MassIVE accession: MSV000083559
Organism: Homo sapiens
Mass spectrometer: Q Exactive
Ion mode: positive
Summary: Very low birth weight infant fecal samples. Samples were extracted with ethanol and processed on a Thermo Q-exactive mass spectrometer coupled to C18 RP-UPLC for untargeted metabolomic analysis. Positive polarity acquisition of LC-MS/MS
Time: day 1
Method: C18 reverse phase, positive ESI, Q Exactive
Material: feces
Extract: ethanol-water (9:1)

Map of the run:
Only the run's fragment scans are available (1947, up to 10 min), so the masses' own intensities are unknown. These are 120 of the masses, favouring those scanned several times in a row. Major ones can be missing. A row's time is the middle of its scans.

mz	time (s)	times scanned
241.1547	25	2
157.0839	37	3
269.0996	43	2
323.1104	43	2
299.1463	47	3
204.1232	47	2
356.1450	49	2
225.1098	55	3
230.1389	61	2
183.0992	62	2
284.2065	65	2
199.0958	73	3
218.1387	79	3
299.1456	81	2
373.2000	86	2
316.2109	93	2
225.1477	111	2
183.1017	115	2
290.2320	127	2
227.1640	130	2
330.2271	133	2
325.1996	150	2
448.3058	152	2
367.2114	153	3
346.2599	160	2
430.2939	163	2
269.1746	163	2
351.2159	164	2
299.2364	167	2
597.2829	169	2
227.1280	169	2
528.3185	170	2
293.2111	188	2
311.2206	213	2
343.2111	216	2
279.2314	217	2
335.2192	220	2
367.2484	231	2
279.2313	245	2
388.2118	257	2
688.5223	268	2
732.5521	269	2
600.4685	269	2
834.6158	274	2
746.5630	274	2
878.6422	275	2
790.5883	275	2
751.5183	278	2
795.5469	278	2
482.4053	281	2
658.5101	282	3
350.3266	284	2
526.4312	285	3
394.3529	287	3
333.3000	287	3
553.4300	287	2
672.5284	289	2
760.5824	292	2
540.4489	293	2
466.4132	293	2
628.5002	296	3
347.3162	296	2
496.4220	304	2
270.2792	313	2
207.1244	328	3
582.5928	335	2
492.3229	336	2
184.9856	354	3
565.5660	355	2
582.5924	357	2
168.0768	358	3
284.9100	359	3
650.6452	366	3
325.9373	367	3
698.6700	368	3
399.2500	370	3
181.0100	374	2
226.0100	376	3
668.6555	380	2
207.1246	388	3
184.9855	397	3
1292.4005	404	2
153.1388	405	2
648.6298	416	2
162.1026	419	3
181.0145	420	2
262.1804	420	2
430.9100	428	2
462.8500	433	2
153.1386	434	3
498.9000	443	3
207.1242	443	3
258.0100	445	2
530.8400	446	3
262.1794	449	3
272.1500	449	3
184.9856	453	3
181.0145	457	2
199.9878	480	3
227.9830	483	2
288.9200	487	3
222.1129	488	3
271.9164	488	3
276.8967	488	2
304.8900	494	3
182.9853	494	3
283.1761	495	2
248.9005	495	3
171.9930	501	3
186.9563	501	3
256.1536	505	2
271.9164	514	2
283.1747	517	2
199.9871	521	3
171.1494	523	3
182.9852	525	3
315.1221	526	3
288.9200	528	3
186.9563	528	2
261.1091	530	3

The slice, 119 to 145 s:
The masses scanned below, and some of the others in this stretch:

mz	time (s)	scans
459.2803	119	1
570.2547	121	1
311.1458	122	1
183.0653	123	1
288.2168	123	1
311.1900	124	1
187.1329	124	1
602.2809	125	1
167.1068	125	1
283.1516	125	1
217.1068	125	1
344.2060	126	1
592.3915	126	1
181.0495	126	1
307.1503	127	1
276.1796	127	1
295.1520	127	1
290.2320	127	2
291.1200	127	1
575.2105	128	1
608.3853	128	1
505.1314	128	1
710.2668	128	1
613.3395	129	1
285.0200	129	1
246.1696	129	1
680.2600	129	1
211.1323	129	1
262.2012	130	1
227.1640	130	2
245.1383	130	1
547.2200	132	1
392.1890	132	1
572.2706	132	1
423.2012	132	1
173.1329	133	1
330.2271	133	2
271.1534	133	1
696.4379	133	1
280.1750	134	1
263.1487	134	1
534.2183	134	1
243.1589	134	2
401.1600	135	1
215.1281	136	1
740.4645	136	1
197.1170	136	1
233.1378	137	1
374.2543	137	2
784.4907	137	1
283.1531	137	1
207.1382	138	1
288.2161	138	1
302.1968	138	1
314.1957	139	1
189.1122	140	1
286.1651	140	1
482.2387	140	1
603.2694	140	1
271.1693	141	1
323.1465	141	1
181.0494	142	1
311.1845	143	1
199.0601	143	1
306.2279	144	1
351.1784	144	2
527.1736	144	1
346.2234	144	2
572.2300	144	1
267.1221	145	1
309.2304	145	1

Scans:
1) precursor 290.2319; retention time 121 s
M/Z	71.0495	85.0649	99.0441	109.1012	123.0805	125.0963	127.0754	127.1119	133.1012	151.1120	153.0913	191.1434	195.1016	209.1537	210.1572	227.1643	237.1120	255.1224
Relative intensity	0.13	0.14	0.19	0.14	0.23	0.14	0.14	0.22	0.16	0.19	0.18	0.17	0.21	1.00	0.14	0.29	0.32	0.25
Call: Best ion formula, uncertain: C15H32NO4+. Confidence 0.61.
Annotated peaks:
- 71.0495 = C4H7O+
- 85.0649 = C5H9O+
- 99.0441 = C5H7O2+
- 109.1012 = C8H13+
- 123.0805 = C8H11O+
- 125.0963 = C8H13O+
- 127.0754 = C7H11O2+
- 127.1119 = C8H15O+
- 133.1012 = C10H13+
- 151.1120 = C10H15O+
- 153.0913 = C9H13O2+
- 191.1434 = C13H19O+
- 209.1537 = C13H21O2+
- 227.1643 = C13H23O3+

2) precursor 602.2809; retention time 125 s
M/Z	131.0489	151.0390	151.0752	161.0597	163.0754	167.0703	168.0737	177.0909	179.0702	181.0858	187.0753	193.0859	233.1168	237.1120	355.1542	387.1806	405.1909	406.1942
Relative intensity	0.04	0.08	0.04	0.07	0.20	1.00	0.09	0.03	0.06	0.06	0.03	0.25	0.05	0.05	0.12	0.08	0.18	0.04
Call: Tentatively COc1cc(CC(CO)C(COC2OC(CO)C(O)C(O)C2O)Cc2cc(OC)c(O)c(OC)c2)cc(OC)c1O or a related isomer (C28H40O13, [M+NH4]+). Confidence 0.51. Likely class: Lignan glycosides.
Annotated peaks:
- 151.0390 = C8H7O3+
- 161.0597 = C10H9O2+
- 163.0754 = C10H11O2+
- 167.0703 = C9H11O3+
- 179.0702 = C10H11O3+
- 181.0858 = C10H13O3+
- 193.0859 = C11H13O3+
- 233.1168 = C14H17O3+
- 237.1120 = C13H17O4+
- 405.1909 = C22H29O7+
Possible structures for C28H40O13 [M+NH4]+ (probability):
- COc1cc(CC(CO)C(COC2OC(CO)C(O)C(O)C2O)Cc2cc(OC)c(O)c(OC)c2)cc(OC)c1O (0.23)
- COCC(Cc1cc(OC)c(O)c(OC)c1)C(COC1OC(CO)C(O)C(O)C1O)Cc1cc(O)c(O)c(OC)c1 (0.04)
- COc1cc(CC(CO)C(CO)Cc2cc(OC)c(OC3OC(CO)C(O)C(O)C3O)c(OC)c2)cc(OC)c1O (0.03)
- something else (0.70)

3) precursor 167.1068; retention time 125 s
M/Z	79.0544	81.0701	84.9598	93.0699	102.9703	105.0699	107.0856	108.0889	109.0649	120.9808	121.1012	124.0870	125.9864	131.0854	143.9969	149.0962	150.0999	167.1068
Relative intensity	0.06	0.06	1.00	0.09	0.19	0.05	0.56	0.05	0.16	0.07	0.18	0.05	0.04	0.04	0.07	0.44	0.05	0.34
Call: Ion formula C10H15O2+; adduct and structure open. Confidence 1.00.
Annotated peaks:
- 79.0544 = C6H7+
- 81.0701 = C6H9+
- 93.0699 = C7H9+
- 105.0699 = C8H9+
- 107.0856 = C8H11+
- 109.0649 = C7H9O+
- 121.1012 = C9H13+
- 149.0962 = C10H13O+
- 167.1068 = precursor

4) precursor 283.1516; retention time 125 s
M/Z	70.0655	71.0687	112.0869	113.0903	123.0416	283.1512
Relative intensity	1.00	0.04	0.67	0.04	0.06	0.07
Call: Tentative formulas, best first: C11H19N6O3+ 0.81. If right, neutral C11H18N6O3, [M+H]+. Assuming C11H19N6O3+: assigned product ions: 112.0869 C5H10N3+, 70.0655 C4H8N+.

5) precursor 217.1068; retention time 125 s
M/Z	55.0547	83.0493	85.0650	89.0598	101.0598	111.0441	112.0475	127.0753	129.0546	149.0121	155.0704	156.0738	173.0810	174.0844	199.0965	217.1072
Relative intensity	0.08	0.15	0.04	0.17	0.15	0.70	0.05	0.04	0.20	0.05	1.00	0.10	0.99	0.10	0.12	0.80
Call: [M+H]+ of C10H16O5; best candidate, uncertain: Lactone G (AA-DEG), O=C1CCCCC(=O)OCCOCCO1. Confidence 0.62.
Annotated peaks:
- 55.0547 = C4H7+
- 83.0493 = C5H7O+
- 89.0598 = C4H9O2+
- 101.0598 = C5H9O2+
- 111.0441 = C6H7O2+
- 127.0753 = C7H11O2+
- 129.0546 = C6H9O3+
- 155.0704 = C8H11O3+
- 173.0810 = C8H13O4+
- 199.0965 = C10H15O4+
- 217.1072 = precursor
Possible structures for C10H16O5 [M+H]+ (probability):
- Lactone G (AA-DEG), O=C1CCCCC(=O)OCCOCCO1 (0.62)
- something else (0.38)

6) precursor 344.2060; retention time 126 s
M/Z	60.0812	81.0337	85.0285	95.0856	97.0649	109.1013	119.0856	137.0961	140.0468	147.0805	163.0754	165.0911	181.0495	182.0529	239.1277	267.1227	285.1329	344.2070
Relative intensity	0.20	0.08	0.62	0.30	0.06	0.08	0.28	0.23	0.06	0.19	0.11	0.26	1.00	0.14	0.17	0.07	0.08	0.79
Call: CAR 10:2;O2, C17H29NO6, [M+H]+; acylcarnitine by its class-specific fragments.
Annotated peaks:
- 60.0812 = C3H10N+
- 81.0337 = C5H5O+
- 85.0285 = C4H5O2+
- 95.0856 = C7H11+
- 97.0649 = C6H9O+
- 109.1013 = C8H13+
- 119.0856 = C9H11+
- 137.0961 = C9H13O+
- 147.0805 = C10H11O+
- 163.0754 = C10H11O2+
- 165.0911 = C10H13O2+
- 181.0495 = C9H9O4+
- 239.1277 = C13H19O4+
- 267.1227 = C14H19O5+
- 285.1329 = C14H21O6+
- 344.2070 = precursor

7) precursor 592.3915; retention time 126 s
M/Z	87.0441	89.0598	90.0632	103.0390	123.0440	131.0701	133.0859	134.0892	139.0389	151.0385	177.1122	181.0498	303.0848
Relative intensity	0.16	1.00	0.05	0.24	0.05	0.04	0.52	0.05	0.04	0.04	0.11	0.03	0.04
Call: C26H58NO13+; most likely C26H54O13 as [M+NH4]+. No structure assigned. Confidence 0.79. Likely class: Organooxygen compounds.
Annotated peaks:
- 87.0441 = C4H7O2+
- 89.0598 = C4H9O2+
- 103.0390 = C4H7O3+
- 123.0440 = C7H7O2+
- 133.0859 = C6H13O3+
- 139.0389 = C7H7O3+
- 151.0385 = C8H7O3+
- 177.1122 = C8H17O4+
Possible structures for C26H54O13 [M+NH4]+ (probability):
- CCOCCOCCOCCOCCOCCOCCOCCOCCOCCOCCOCCOCCO (0.16)
- OCCOCCOCCOCCOCCOCCCCOCCOCCOCCOCCOCCOCCO (0.09)
- something else (0.75)

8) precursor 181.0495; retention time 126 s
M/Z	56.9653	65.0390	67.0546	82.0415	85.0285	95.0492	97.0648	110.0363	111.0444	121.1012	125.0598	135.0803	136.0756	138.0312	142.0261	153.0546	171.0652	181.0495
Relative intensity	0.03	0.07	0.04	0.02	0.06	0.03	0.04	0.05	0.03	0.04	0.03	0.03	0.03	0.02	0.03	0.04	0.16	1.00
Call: [M+H-H2O]+ of C9H10O5; best candidate, uncertain: Syringic acid, COc1cc(C(=O)O)cc(OC)c1O. Confidence 0.57.
Annotated peaks:
- 65.0390 = C5H5+
- 67.0546 = C5H7+
- 85.0285 = C4H5O2+
- 95.0492 = C6H7O+
- 97.0648 = C6H9O+
- 110.0363 = C6H6O2+•
- 111.0444 = C6H7O2+
- 125.0598 = C7H9O2+
- 138.0312 = C7H6O3+•
- 142.0261 = C6H6O4+•
- 153.0546 = C8H9O3+
- 181.0495 = precursor
Possible structures for C9H10O5 [M+H-H2O]+ (probability):
- Syringic acid, COc1cc(C(=O)O)cc(OC)c1O (0.57)
- 3-Hydroxy-4,5-dimethoxybenzoic acid, COc1cc(C(=O)O)cc(O)c1OC (0.05)
- something else (0.38)

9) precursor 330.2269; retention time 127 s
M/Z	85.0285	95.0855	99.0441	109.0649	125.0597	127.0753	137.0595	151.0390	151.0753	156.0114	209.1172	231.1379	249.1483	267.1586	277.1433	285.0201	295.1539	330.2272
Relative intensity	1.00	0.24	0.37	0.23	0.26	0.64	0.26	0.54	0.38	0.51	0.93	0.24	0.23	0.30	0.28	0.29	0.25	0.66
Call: Best ion formula, uncertain: C17H32NO5+. A better scan would help confirm this. Confidence 0.69.
Annotated peaks:
- 85.0285 = C4H5O2+
- 95.0855 = C7H11+
- 99.0441 = C5H7O2+
- 109.0649 = C7H9O+
- 125.0597 = C7H9O2+
- 127.0753 = C7H11O2+
- 137.0595 = C8H9O2+
- 151.0390 = C8H7O3+
- 151.0753 = C9H11O2+
- 231.1379 = C15H19O2+
- 249.1483 = C15H21O3+
- 267.1586 = C15H23O4+
- 330.2272 = precursor

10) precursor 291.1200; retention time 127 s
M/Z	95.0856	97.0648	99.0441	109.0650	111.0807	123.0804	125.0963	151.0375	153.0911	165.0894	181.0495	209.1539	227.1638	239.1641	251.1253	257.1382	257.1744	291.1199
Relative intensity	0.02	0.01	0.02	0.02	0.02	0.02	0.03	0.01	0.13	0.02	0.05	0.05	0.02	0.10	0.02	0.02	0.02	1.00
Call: C14H20NaO5+; most likely C14H20O5 as [M+Na]+. No structure assigned. Confidence 0.82.
Annotated peaks:
- 95.0856 = C7H11+
- 97.0648 = C6H9O+
- 99.0441 = C5H7O2+
- 109.0650 = C7H9O+
- 111.0807 = C7H11O+
- 123.0804 = C8H11O+
- 125.0963 = C8H13O+
- 151.0375 = C6H8NaO3+
- 153.0911 = C9H13O2+
- 165.0894 = C8H14NaO2+
- 181.0495 = C9H9O4+
- 291.1199 = precursor

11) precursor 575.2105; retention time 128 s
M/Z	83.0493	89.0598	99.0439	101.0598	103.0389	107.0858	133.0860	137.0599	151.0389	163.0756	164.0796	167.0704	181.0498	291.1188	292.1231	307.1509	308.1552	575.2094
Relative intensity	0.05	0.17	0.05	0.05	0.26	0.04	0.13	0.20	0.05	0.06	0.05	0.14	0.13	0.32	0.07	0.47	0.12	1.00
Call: Likely Lyoniside, COc1cc(C2c3c(cc(OC)c(O)c3OC)CC(CO)C2COC2OCC(O)C(O)C2O)cc(OC)c1O or a close isomer (C27H36O12, [M+Na]+). Confidence 0.76.
Annotated peaks:
- 83.0493 = C5H7O+
- 89.0598 = C4H9O2+
- 99.0439 = C5H7O2+
- 101.0598 = C5H9O2+
- 103.0389 = C4H7O3+
- 107.0858 = C8H11+
- 133.0860 = C6H13O3+
- 137.0599 = C8H9O2+
- 151.0389 = C8H7O3+
- 163.0756 = C10H11O2+
- 167.0704 = C9H11O3+
- 181.0498 = C9H9O4+
- 307.1509 = C15H24NaO5+
- 575.2094 = precursor
Possible structures for C27H36O12 [M+Na]+ (probability):
- Lyoniside, COc1cc(C2c3c(cc(OC)c(O)c3OC)CC(CO)C2COC2OCC(O)C(O)C2O)cc(OC)c1O (0.34)
- something else (0.66)

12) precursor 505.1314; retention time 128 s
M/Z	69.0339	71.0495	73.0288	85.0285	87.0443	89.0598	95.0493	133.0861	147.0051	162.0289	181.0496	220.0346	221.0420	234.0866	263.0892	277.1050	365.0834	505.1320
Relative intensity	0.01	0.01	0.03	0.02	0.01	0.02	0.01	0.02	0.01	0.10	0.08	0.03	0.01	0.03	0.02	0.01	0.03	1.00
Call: Tentatively 4-Hydroxy-2-methoxyphenol 1-O-(6-O-syringoyl)glucoside, COc1cc(O)ccc1OC1OC(COC(=O)c2cc(OC)c(O)c(OC)c2)C(O)C(O)C1O or a related isomer (C22H26O12, [M+Na]+). Confidence 0.52. Likely class: Tannins.
Annotated peaks:
- 69.0339 = C4H5O+
- 71.0495 = C4H7O+
- 73.0288 = C3H5O2+
- 85.0285 = C4H5O2+
- 87.0443 = C4H7O2+
- 89.0598 = C4H9O2+
- 95.0493 = C6H7O+
- 133.0861 = C6H13O3+
- 147.0051 = C6H4NaO3+
- 162.0289 = C7H7NaO3+•
- 181.0496 = C9H9O4+
- 220.0346 = C9H9NaO5+•
- 221.0420 = C9H10NaO5+
- 234.0866 = C11H15NaO4+•
- 263.0892 = C12H16NaO5+
- 277.1050 = C13H18NaO5+
- 365.0834 = C15H18NaO9+
- 505.1320 = precursor
Possible structures for C22H26O12 [M+Na]+ (probability):
- 4-Hydroxy-2-methoxyphenol 1-O-(6-O-syringoyl)glucoside, COc1cc(O)ccc1OC1OC(COC(=O)c2cc(OC)c(O)c(OC)c2)C(O)C(O)C1O (0.34)
- COc1cc(OC2OC(COC(=O)c3cc(OC)c(O)c(OC)c3)C(O)C(O)C2O)ccc1O (0.20)
- something else (0.46)

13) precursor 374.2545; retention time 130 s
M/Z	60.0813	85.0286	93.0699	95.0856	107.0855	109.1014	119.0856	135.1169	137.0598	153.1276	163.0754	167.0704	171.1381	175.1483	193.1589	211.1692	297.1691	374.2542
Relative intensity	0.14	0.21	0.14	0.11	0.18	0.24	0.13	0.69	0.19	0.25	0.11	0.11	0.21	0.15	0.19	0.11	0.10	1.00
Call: Best ion formula, uncertain: C19H36NO6+. Confidence 0.57.
Annotated peaks:
- 60.0813 = C3H10N+
- 85.0286 = C4H5O2+
- 93.0699 = C7H9+
- 95.0856 = C7H11+
- 107.0855 = C8H11+
- 109.1014 = C8H13+
- 119.0856 = C9H11+
- 135.1169 = C10H15+
- 137.0598 = C8H9O2+
- 153.1276 = C10H17O+
- 163.0754 = C10H11O2+
- 167.0704 = C9H11O3+
- 171.1381 = C10H19O2+
- 175.1483 = C13H19+
- 193.1589 = C13H21O+
- 211.1692 = C13H23O2+
- 297.1691 = C16H25O5+
- 374.2542 = precursor

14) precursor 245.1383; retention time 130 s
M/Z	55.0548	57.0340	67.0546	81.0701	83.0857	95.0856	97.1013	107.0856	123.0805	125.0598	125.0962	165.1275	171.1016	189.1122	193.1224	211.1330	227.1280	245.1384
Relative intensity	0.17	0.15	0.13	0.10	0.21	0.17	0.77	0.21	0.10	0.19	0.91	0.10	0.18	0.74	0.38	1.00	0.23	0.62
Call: Ion formula C12H21O5+; adduct and structure open. Confidence 1.00.
Annotated peaks:
- 55.0548 = C4H7+
- 57.0340 = C3H5O+
- 67.0546 = C5H7+
- 81.0701 = C6H9+
- 83.0857 = C6H11+
- 95.0856 = C7H11+
- 97.1013 = C7H13+
- 107.0856 = C8H11+
- 123.0805 = C8H11O+
- 125.0598 = C7H9O2+
- 125.0962 = C8H13O+
- 165.1275 = C11H17O+
- 171.1016 = C9H15O3+
- 189.1122 = C9H17O4+
- 227.1280 = C12H19O4+
- 245.1384 = precursor

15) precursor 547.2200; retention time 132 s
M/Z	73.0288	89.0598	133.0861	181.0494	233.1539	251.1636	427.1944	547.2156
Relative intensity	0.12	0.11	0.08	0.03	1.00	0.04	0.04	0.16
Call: Low-mass fragments fit 133.0861 C6H13O3+, 89.0598 C4H9O2+, 73.0288 C3H5O2+. Tentative formulas, best first: C28H35O11+ 0.28; C25H39O11S+ 0.09.

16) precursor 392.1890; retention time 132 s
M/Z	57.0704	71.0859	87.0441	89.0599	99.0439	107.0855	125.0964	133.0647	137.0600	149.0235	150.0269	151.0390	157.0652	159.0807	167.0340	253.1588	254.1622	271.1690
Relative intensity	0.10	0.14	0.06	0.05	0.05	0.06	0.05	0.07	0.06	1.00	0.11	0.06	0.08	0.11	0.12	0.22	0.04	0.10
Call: Ion formula C21H30NO4S+; adduct and structure open. Confidence 0.94. Likely class: Steroids and steroid derivatives. A better scan would help confirm this.
Annotated peaks:
- 57.0704 = C4H9+
- 71.0859 = C5H11+
- 87.0441 = C4H7O2+
- 99.0439 = C5H7O2+
- 107.0855 = C8H11+
- 125.0964 = C8H13O+
- 133.0647 = C9H9O+
- 137.0600 = C8H9O2+
- 149.0235 = C8H5O3+
- 151.0390 = C8H7O3+
- 157.0652 = C11H9O+
- 159.0807 = C11H11O+
- 167.0340 = C8H7O4+
- 253.1588 = C18H21O+
- 271.1690 = C18H23O2+

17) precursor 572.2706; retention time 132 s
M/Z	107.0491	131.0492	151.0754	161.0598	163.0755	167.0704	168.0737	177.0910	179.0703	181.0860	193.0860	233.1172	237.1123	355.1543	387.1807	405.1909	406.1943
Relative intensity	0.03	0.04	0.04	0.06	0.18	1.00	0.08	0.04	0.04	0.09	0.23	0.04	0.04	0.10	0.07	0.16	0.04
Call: Tentatively Ssioriside, COc1cc(CC(CO)C(COC2OCC(O)C(O)C2O)Cc2cc(OC)c(O)c(OC)c2)cc(OC)c1O or a related isomer (C27H38O12, [M+NH4]+). Confidence 0.69. Likely class: Lignan glycosides.
Annotated peaks:
- 151.0754 = C9H11O2+
- 161.0598 = C10H9O2+
- 163.0755 = C10H11O2+
- 167.0704 = C9H11O3+
- 179.0703 = C10H11O3+
- 181.0860 = C10H13O3+
- 193.0860 = C11H13O3+
- 233.1172 = C14H17O3+
- 405.1909 = C22H29O7+

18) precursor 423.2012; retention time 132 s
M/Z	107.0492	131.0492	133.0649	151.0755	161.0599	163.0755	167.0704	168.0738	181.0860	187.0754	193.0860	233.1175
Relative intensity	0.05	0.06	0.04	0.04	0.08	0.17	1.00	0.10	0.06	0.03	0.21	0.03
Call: [M+H]+ of C22H30O8; best candidate, uncertain: 5,5'-Dimethoxysecoisolariciresinol, COc1cc(CC(CO)C(CO)Cc2cc(OC)c(O)c(OC)c2)cc(OC)c1O. Confidence 0.56. Likely class: Dibenzylbutane lignans.
Annotated peaks:
- 107.0492 = C7H7O+
- 131.0492 = C9H7O+
- 161.0599 = C10H9O2+
- 163.0755 = C10H11O2+
- 167.0704 = C9H11O3+
- 181.0860 = C10H13O3+
- 193.0860 = C11H13O3+
Possible structures for C22H30O8 [M+H]+ (probability):
- 5,5'-Dimethoxysecoisolariciresinol, COc1cc(CC(CO)C(CO)Cc2cc(OC)c(O)c(OC)c2)cc(OC)c1O (0.56)
- COc1cc(CC(O)C(O)CC(O)CCc2cc(OC)c(O)c(OC)c2)ccc1O (0.04)
- something else (0.40)

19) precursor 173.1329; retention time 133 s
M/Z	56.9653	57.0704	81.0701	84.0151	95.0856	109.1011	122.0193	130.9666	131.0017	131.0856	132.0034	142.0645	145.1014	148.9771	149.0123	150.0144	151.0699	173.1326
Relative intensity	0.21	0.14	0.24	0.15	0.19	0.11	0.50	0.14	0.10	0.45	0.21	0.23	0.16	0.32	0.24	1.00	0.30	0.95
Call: Best ion formula, uncertain: C13H17+. Some main peaks are unassigned, so the spectrum may be mixed.

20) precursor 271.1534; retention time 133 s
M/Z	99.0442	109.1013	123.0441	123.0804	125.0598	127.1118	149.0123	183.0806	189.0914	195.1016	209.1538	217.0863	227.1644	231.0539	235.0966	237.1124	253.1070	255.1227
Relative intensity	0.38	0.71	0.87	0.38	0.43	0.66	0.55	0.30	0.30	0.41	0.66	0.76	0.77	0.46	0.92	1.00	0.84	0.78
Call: Best ion formula, uncertain: C14H23O5+. This ion alone may not settle the call. Confidence 0.82.
Annotated peaks:
- 99.0442 = C5H7O2+
- 109.1013 = C8H13+
- 123.0441 = C7H7O2+
- 123.0804 = C8H11O+
- 125.0598 = C7H9O2+
- 127.1118 = C8H15O+
- 183.0806 = C13H11O+
- 189.0914 = C12H13O2+
- 195.1016 = C11H15O3+
- 209.1538 = C13H21O2+
- 227.1644 = C13H23O3+
- 237.1124 = C13H17O4+
- 255.1227 = C13H19O5+

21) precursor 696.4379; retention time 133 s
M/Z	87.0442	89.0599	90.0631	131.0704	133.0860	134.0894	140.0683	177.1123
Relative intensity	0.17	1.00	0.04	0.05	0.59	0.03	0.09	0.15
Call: Likely HO-PEG15-OH, OCCOCCOCCOCCOCCOCCOCCOCCOCCOCCOCCOCCOCCOCCOCCO (C30H62O16, [M+NH4]+). Confidence 0.89. Likely class: Organooxygen compounds.
Annotated peaks:
- 87.0442 = C4H7O2+
- 89.0599 = C4H9O2+ (*CCOCCO)
- 131.0704 = C6H11O3+
- 133.0860 = C6H13O3+ (*CCOCCOCCO)
- 177.1123 = C8H17O4+ (*CCOCCOCCOCCO)
Possible structures for C30H62O16 [M+NH4]+ (probability):
- HO-PEG15-OH, OCCOCCOCCOCCOCCOCCOCCOCCOCCOCCOCCOCCOCCOCCOCCO (0.89)
- something else (0.11)

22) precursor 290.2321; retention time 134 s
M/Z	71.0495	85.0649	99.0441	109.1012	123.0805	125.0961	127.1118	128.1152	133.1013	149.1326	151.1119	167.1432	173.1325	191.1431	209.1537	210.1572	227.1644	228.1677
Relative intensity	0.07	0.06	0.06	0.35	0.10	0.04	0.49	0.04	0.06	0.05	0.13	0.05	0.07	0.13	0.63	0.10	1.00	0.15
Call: C15H32NO4+; most likely C15H28O4 as [M+NH4]+. No structure assigned. Confidence 0.86.
Annotated peaks:
- 71.0495 = C4H7O+
- 85.0649 = C5H9O+
- 99.0441 = C5H7O2+
- 109.1012 = C8H13+
- 123.0805 = C8H11O+
- 127.1118 = C8H15O+
- 133.1013 = C10H13+
- 149.1326 = C11H17+
- 151.1119 = C10H15O+
- 173.1325 = C13H17+
- 191.1431 = C13H19O+
- 209.1537 = C13H21O2+
- 227.1644 = C13H23O3+

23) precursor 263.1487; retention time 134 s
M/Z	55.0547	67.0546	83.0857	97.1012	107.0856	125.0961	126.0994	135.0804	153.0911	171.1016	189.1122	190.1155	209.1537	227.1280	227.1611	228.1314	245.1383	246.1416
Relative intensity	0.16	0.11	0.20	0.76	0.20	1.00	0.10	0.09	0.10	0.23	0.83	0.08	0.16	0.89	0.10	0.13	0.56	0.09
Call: C12H22O6, [M+H]+: MG 9:1;O2 or an isomer (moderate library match). Compound class: monoacylglycerol.
Annotated peaks:
- 55.0547 = C4H7+
- 67.0546 = C5H7+
- 83.0857 = C6H11+
- 97.1012 = C7H13+
- 107.0856 = C8H11+
- 125.0961 = C8H13O+
- 135.0804 = C9H11O+
- 153.0911 = C9H13O2+
- 171.1016 = C9H15O3+
- 189.1122 = C9H17O4+
- 227.1280 = C12H19O4+
- 245.1383 = C12H21O5+

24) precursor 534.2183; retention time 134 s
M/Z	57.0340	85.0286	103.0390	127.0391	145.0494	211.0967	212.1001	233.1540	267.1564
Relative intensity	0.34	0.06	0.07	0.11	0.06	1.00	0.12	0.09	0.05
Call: C23H36NO13+; most likely C23H32O13 as [M+NH4]+. No structure assigned. Confidence 0.89.
Annotated peaks:
- 57.0340 = C3H5O+
- 85.0286 = C4H5O2+
- 103.0390 = C4H7O3+
- 127.0391 = C6H7O3+
- 145.0494 = C6H9O4+
- 211.0967 = C11H15O4+
- 233.1540 = C15H21O2+

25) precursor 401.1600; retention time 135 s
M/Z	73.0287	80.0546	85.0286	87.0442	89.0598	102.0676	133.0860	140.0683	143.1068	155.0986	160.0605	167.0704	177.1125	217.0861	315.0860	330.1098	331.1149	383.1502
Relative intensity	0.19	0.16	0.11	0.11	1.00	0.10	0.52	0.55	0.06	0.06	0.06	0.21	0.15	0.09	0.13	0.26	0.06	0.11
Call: C22H25O7+; most likely C22H24O7 as [M+H]+. No structure assigned. Confidence 0.72.
Annotated peaks:
- 73.0287 = C3H5O2+
- 85.0286 = C4H5O2+
- 87.0442 = C4H7O2+
- 89.0598 = C4H9O2+
- 133.0860 = C6H13O3+
- 143.1068 = C8H15O2+
- 167.0704 = C9H11O3+
- 177.1125 = C8H17O4+
- 217.0861 = C13H13O3+
- 315.0860 = C17H15O6+
- 330.1098 = C18H18O6+•
- 383.1502 = C22H23O6+

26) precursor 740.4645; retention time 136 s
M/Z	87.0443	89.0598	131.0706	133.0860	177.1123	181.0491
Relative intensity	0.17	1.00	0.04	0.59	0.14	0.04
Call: Likely HO-PEG16-OH, OCCOCCOCCOCCOCCOCCOCCOCCOCCOCCOCCOCCOCCOCCOCCOCCO (C32H66O17, [M+NH4]+). Confidence 0.84. Likely class: Organooxygen compounds.
Annotated peaks:
- 87.0443 = C4H7O2+
- 89.0598 = C4H9O2+ (*CCOCCO)
- 131.0706 = C6H11O3+
- 133.0860 = C6H13O3+ (*CCOCCOCCO)
- 177.1123 = C8H17O4+ (*CCOCCOCCOCCO)
- 181.0491 = C9H9O4+
Possible structures for C32H66O17 [M+NH4]+ (probability):
- HO-PEG16-OH, OCCOCCOCCOCCOCCOCCOCCOCCOCCOCCOCCOCCOCCOCCOCCOCCO (0.84)
- something else (0.16)

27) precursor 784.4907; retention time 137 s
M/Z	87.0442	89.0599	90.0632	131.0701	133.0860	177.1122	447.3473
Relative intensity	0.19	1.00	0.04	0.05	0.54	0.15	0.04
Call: Likely HO-PEG17-OH, OCCOCCOCCOCCOCCOCCOCCOCCOCCOCCOCCOCCOCCOCCOCCOCCOCCO (C34H70O18, [M+NH4]+). Confidence 0.87. Likely class: Organooxygen compounds.
Annotated peaks:
- 87.0442 = C4H7O2+
- 89.0599 = C4H9O2+ (*CCOCCO)
- 131.0701 = C6H11O3+
- 133.0860 = C6H13O3+ (*CCOCCOCCO)
- 177.1122 = C8H17O4+ (*CCOCCOCCOCCO)
Possible structures for C34H70O18 [M+NH4]+ (probability):
- HO-PEG17-OH, OCCOCCOCCOCCOCCOCCOCCOCCOCCOCCOCCOCCOCCOCCOCCOCCOCCO (0.87)
- something else (0.13)

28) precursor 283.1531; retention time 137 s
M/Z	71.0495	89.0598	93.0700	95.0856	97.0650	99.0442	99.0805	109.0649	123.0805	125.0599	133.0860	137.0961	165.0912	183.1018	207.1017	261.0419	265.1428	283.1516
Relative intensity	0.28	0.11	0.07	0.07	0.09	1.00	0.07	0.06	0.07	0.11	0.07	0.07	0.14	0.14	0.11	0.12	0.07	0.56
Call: Tentative formulas, best first: C15H23O5+ 0.82. Assuming C15H23O5+: assigned product ions: 265.1428 C15H21O4+, 207.1017 C12H15O3+, 183.1018 C10H15O3+, 165.0912 C10H13O2+, 137.0961 C9H13O+, 133.0860 C6H13O3+, 125.0599 C7H9O2+, 123.0805 C8H11O+, 109.0649 C7H9O+, 99.0805 C6H11O+, 99.0442 C5H7O2+, 97.0650 C6H9O+, 95.0856 C7H11+, 93.0700 C7H9+, 89.0598 C4H9O2+, 71.0495 C4H7O+.

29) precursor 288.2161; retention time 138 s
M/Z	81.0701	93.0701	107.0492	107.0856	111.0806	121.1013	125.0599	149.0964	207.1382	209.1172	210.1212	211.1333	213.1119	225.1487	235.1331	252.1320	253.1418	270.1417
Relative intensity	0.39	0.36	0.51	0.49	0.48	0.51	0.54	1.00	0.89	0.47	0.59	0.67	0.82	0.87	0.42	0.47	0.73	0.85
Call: Best ion formula, uncertain: C15H30NO4+. Confidence 0.61.
Annotated peaks:
- 81.0701 = C6H9+
- 93.0701 = C7H9+
- 107.0492 = C7H7O+
- 107.0856 = C8H11+
- 111.0806 = C7H11O+
- 121.1013 = C9H13+
- 125.0599 = C7H9O2+
- 149.0964 = C10H13O+
- 207.1382 = C13H19O2+
- 211.1333 = C12H19O3+
- 225.1487 = C13H21O3+

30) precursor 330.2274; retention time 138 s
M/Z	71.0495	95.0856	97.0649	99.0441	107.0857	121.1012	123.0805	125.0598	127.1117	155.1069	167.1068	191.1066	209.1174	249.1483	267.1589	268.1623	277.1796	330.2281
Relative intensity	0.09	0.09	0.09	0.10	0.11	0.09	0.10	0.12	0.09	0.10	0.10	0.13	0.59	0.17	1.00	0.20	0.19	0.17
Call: C17H32NO5+; most likely C17H28O5 as [M+NH4]+. No structure assigned. Confidence 0.83.
Annotated peaks:
- 71.0495 = C4H7O+
- 95.0856 = C7H11+
- 97.0649 = C6H9O+
- 99.0441 = C5H7O2+
- 107.0857 = C8H11+
- 121.1012 = C9H13+
- 123.0805 = C8H11O+
- 125.0598 = C7H9O2+
- 127.1117 = C8H15O+
- 155.1069 = C9H15O2+
- 167.1068 = C10H15O2+
- 249.1483 = C15H21O3+
- 267.1589 = C15H23O4+
- 277.1796 = C17H25O3+
- 330.2281 = precursor
Possible structures for C17H28O5 [M+NH4]+ (probability):
- Arteether, CCOC1OC2OC3(C)CCC4C(C)CCC(C1C)C24OO3 (0.22)
- something else (0.78)

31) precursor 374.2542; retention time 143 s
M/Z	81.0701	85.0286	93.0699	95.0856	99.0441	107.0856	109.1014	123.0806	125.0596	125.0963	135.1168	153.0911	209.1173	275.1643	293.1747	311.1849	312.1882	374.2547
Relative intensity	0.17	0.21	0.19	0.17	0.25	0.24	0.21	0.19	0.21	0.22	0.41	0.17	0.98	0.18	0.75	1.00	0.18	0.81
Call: C19H36NO6+; most likely C19H32O6 as [M+NH4]+. No structure assigned. Confidence 0.83.
Annotated peaks:
- 81.0701 = C6H9+
- 85.0286 = C4H5O2+
- 93.0699 = C7H9+
- 95.0856 = C7H11+
- 99.0441 = C5H7O2+
- 107.0856 = C8H11+
- 109.1014 = C8H13+
- 123.0806 = C8H11O+
- 125.0596 = C7H9O2+
- 125.0963 = C8H13O+
- 135.1168 = C10H15+
- 153.0911 = C9H13O2+
- 275.1643 = C17H23O3+
- 293.1747 = C17H25O4+
- 311.1849 = C17H27O5+
- 374.2547 = precursor

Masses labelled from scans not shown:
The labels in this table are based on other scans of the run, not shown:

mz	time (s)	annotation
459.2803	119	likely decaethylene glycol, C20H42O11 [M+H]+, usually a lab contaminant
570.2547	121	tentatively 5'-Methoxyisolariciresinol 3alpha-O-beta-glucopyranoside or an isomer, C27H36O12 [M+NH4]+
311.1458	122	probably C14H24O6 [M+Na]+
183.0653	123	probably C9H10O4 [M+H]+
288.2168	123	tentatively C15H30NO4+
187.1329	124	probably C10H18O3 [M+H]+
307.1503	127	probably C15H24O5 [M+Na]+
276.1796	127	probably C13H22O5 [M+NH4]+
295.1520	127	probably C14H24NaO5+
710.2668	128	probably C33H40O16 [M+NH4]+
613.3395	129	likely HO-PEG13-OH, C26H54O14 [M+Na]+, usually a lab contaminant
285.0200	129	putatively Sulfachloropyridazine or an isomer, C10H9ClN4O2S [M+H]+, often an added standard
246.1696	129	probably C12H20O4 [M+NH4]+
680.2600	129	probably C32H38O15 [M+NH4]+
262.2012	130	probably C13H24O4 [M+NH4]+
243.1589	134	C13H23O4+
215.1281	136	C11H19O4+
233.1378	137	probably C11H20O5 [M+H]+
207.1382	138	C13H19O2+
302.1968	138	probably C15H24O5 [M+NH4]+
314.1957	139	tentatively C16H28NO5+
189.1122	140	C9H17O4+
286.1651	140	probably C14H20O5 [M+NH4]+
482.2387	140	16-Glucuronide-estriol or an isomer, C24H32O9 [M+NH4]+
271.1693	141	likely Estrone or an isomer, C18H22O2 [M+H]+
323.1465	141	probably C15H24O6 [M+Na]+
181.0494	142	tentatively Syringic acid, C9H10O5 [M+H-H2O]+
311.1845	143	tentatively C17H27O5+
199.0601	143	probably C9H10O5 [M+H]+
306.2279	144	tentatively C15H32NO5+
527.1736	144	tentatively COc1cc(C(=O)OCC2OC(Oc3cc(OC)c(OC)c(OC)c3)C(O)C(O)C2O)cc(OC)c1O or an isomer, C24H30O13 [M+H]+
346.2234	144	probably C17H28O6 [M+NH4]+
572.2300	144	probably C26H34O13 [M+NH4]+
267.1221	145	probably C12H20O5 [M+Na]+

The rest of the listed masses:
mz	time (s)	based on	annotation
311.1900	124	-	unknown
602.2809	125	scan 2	tentatively COc1cc(CC(CO)C(COC2OC(CO)C(O)C(O)C2O)Cc2cc(OC)c(O)c(OC)c2)cc(OC)c1O or an isomer, C28H40O13 [M+NH4]+
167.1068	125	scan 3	C10H15O2+
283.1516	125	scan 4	unknown
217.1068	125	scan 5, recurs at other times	tentatively Lactone G (AA-DEG), C10H16O5 [M+H]+, usually a lab contaminant (perhaps background, or a peak's tail)
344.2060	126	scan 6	CAR 10:2;O2, C17H29NO6 [M+H]+
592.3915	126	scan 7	probably C26H54O13 [M+NH4]+, in a PEG-type series, so probably a contaminant
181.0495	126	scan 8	tentatively Syringic acid, C9H10O5 [M+H-H2O]+
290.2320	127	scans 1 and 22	probably C15H28O4 [M+NH4]+
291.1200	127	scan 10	probably C14H20O5 [M+Na]+
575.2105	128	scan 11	likely Lyoniside or an isomer, C27H36O12 [M+Na]+
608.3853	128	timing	probably [M+NH4]+ of the molecule that gives 613.3395 (likely HO-PEG13-OH), usually a lab contaminant
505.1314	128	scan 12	tentatively 4-Hydroxy-2-methoxyphenol 1-O-(6-O-syringoyl)glucoside or an isomer, C22H26O12 [M+Na]+
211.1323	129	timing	probably [M+H-H2O]+ of the molecule that gives 246.1696 (C12H20O4)
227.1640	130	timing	probably [M+H-H2O]+ of the molecule that gives 262.2012 (C13H24O4)
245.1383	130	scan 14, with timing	probably [M+H-H2O]+ of the molecule that gives 263.1487 (tentatively MG 9:1;O2 or an isomer)
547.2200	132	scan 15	unknown
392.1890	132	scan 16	probably C21H30NO4S+
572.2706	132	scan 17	tentatively Ssioriside or an isomer, C27H38O12 [M+NH4]+
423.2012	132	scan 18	tentatively 5,5'-Dimethoxysecoisolariciresinol, C22H30O8 [M+H]+
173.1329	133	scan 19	tentatively C13H17+ (the spectrum may be mixed)
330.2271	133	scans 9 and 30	probably C17H28O5 [M+NH4]+
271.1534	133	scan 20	tentatively C14H23O5+
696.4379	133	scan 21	likely HO-PEG15-OH, C30H62O16 [M+NH4]+, usually a lab contaminant
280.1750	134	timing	probably [M+NH4]+ of the molecule that gives 263.1487 (tentatively MG 9:1;O2 or an isomer)
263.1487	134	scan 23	tentatively MG 9:1;O2 or an isomer, C12H22O6 [M+H]+
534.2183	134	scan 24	probably C23H32O13 [M+NH4]+
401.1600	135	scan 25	probably C22H24O7 [M+H]+
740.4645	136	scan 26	likely HO-PEG16-OH, C32H66O17 [M+NH4]+, usually a lab contaminant
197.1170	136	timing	probably [M+H-2H2O]+ of the molecule that gives 233.1378 (C11H20O5)
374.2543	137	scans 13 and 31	probably C19H32O6 [M+NH4]+
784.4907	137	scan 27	likely HO-PEG17-OH, C34H70O18 [M+NH4]+, usually a lab contaminant
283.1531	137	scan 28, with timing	probably [M+H-H2O]+ of the molecule that gives 323.1465 (C15H24O6)
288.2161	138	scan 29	tentatively C15H30NO4+
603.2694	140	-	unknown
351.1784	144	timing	probably [M+Na]+ of the molecule that gives 346.2234 (C17H28O6)
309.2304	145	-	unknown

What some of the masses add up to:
- At 129 s, 2 masses probably come from one molecule, likely HO-PEG13-OH (C26H54O14), usually a lab contaminant: 613.3395 [M+Na]+ and 608.3853 [M+NH4]+.
- At 129 s, 2 masses probably come from one molecule, C12H20O4: 246.1696 [M+NH4]+ and 211.1323 [M+H-H2O]+.
- At 130 s, 2 masses probably come from one molecule, C13H24O4: 262.2012 [M+NH4]+ and 227.1640 [M+H-H2O]+.
- At 134 s, 3 masses probably come from one molecule, tentatively MG 9:1;O2 or an isomer (C12H22O6): 263.1487 [M+H]+, 280.1750 [M+NH4]+ and 245.1383 [M+H-H2O]+.
- At 137 s, 2 masses probably come from one molecule, C11H20O5: 233.1378 [M+H]+ and 197.1170 [M+H-2H2O]+.
- At 141 s, 2 masses probably come from one molecule, C15H24O6: 323.1465 [M+Na]+ and 283.1531 [M+H-H2O]+.
- At 144 s, 2 masses probably come from one molecule, C17H28O6: 346.2234 [M+NH4]+ and 351.1784 [M+Na]+.